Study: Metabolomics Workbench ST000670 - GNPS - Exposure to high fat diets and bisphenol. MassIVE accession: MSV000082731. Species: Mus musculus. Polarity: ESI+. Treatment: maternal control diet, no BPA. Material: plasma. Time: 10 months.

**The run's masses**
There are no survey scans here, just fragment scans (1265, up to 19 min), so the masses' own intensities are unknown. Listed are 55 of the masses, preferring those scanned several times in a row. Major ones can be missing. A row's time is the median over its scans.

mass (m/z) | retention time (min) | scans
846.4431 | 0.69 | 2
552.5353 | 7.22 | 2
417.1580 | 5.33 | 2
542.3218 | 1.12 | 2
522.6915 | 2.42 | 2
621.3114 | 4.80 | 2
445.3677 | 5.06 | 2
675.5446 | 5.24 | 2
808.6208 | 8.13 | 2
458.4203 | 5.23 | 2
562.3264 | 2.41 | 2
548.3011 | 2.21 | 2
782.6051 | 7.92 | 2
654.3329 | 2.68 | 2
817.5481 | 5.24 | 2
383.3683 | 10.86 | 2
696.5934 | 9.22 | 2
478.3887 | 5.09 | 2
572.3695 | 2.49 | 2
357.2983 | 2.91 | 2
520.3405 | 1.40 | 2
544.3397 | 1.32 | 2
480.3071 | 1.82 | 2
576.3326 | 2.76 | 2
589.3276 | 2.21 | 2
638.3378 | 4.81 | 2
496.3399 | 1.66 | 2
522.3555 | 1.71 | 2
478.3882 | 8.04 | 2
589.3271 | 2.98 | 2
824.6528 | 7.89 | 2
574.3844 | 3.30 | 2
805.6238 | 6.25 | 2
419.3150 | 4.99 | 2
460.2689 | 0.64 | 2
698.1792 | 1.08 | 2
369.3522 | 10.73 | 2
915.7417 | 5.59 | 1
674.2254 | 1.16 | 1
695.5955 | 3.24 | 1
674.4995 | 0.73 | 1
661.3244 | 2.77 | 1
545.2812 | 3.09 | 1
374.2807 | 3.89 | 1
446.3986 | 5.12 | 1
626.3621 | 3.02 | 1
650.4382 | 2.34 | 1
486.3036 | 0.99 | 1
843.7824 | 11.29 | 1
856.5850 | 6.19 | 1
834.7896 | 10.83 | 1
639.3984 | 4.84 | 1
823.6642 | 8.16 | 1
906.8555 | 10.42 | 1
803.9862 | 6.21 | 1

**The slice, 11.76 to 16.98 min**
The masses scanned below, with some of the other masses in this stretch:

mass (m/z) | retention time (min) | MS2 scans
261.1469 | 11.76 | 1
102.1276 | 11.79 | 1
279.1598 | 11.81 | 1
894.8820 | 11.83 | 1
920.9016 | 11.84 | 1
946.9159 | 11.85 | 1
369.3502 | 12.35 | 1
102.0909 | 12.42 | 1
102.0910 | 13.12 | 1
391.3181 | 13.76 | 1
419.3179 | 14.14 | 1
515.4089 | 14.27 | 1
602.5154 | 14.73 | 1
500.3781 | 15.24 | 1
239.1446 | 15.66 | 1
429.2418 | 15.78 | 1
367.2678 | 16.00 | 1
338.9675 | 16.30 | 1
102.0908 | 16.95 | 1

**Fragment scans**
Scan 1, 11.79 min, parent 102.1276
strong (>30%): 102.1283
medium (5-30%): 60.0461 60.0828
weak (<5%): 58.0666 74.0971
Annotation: Ion formula probably C6H16N+.

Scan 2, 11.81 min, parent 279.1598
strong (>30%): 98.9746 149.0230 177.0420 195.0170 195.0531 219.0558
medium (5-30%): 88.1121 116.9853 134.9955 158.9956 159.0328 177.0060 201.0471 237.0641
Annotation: Ion C16H23O4+, likely [M+H]+ of C16H22O4; structure open. Some main peaks are unassigned, so the spectrum may be mixed.

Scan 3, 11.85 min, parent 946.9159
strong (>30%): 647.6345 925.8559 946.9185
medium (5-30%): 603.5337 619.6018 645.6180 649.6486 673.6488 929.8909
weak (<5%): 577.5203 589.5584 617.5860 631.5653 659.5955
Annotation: The ion is C61H120NO5+. Estimated probability 0.97. Class: Glycerolipids.
Peaks:
  946.9185: C61H120NO5+ (precursor)
  929.8909: C61H117O5+
  673.6488: C45H85O3+
  649.6486: C43H85O3+
  647.6345: C43H83O3+
  645.6180: C43H81O3+
  619.6018: C41H79O3+

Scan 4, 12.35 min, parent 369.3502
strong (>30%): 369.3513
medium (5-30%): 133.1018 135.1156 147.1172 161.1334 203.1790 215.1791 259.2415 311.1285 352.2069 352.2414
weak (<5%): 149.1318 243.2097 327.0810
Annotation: Ion formula probably C27H45+. The call may need more than this one scan.

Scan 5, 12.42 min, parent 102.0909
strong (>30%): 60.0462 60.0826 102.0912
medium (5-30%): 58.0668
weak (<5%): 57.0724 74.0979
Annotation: Ion formula probably C5H12NO+.

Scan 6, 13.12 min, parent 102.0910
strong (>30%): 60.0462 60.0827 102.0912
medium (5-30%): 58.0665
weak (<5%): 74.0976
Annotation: Ion formula probably C5H12NO+.

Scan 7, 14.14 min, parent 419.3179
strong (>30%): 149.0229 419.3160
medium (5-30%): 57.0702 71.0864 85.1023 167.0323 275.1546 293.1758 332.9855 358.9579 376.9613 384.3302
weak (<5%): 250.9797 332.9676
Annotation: The ion is C26H43O4+. Estimated probability 0.94. Class: Benzene and substituted derivatives.
Peaks:
  419.3160: C26H43O4+ (precursor)
  293.1758: C17H25O4+
  149.0229: C8H5O3+
  85.1023: C6H13+
  71.0864: C5H11+
  57.0702: C4H9+
Possible structures for C26H42O4 [M+H]+ (probability):
  2-(16-methylheptadecoxycarbonyl)benzoic acid, CC(C)CCCCCCCCCCCCCCCOC(=O)c1ccccc1C(=O)O, p=6%
  2-(15-methylheptadecoxycarbonyl)benzoic acid, CCC(C)CCCCCCCCCCCCCCOC(=O)c1ccccc1C(=O)O, p=4%
  Diisononyl phthalate, CC(C)CCCCCCOC(=O)c1ccccc1C(=O)OCCCCCCC(C)C, p=4%
  bis(2,4-dimethylheptyl) benzene-1,2-dicarboxylate, CCCC(C)CC(C)COC(=O)c1ccccc1C(=O)OCC(C)CC(C)CCC, p=4%
  none of these, p=82%

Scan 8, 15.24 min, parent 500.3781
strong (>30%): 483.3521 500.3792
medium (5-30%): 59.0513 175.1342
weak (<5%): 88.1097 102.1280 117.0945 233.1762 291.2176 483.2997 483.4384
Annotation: [M+NH4]+ of C24H50O9; a weak lead is PPG (8), CC(O)COC(C)COC(C)COC(C)COC(C)COC(C)COC(C)COC(C)CO or something close to it. Estimated probability 0.67. Class: Organooxygen compounds.
Peaks:
  500.3792: C24H54NO9+ (precursor)
  483.3521: C24H51O9+
  233.1762: C12H25O4+
  175.1342: C9H19O3+
Possible structures for C24H50O9 [M+NH4]+ (probability):
  PPG (8), CC(O)COC(C)COC(C)COC(C)COC(C)COC(C)COC(C)COC(C)CO, p=10%
  CC(O)COC(C)COC(C)COC(C)COCC(C)OCC(C)OCC(C)OCC(C)O, p=7%
  OCCCOCCCOCCCOCCCOCCCOCCCOCCCOCCCO, p=6%
  none of these, p=77%

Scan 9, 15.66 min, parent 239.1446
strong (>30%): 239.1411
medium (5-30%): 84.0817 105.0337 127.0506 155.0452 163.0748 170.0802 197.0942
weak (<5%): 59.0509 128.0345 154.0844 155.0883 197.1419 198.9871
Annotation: Formula: undetermined. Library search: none.

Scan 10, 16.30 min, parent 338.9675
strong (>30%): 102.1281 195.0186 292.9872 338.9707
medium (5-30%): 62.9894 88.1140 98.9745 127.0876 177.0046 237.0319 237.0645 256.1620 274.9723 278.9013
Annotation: By mass alone: 127.0876 C6H11N2O+, 102.1281 C6H16N+. Formula: undetermined. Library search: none.

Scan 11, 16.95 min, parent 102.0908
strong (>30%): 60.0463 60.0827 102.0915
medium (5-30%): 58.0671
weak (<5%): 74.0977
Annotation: Ion formula probably C5H12NO+.

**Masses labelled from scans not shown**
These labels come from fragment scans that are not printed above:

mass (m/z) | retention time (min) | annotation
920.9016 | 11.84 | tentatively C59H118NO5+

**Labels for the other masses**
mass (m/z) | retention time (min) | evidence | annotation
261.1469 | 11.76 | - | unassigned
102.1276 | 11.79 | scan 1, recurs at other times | tentatively C6H16N+ (perhaps background, or a peak's tail)
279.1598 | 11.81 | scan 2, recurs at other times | probably C16H22O4 [M+H]+ (the spectrum may be mixed) (perhaps background, or a peak's tail)
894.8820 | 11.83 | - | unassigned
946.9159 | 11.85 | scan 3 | C61H120NO5+
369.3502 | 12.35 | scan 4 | tentatively C27H45+
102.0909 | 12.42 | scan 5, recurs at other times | tentatively C5H12NO+ (perhaps background, or a peak's tail)
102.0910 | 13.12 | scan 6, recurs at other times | tentatively C5H12NO+ (perhaps background, or a peak's tail)
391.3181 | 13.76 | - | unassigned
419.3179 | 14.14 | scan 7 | C26H43O4+
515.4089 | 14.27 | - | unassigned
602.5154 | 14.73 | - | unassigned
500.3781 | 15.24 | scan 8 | tentatively PPG (8) or an isomer, C24H50O9 [M+NH4]+, usually a lab contaminant
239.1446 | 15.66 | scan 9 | unassigned
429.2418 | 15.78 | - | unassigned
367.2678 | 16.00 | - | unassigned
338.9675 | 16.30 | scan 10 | unassigned
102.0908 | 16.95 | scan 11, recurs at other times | tentatively C5H12NO+ (perhaps background, or a peak's tail)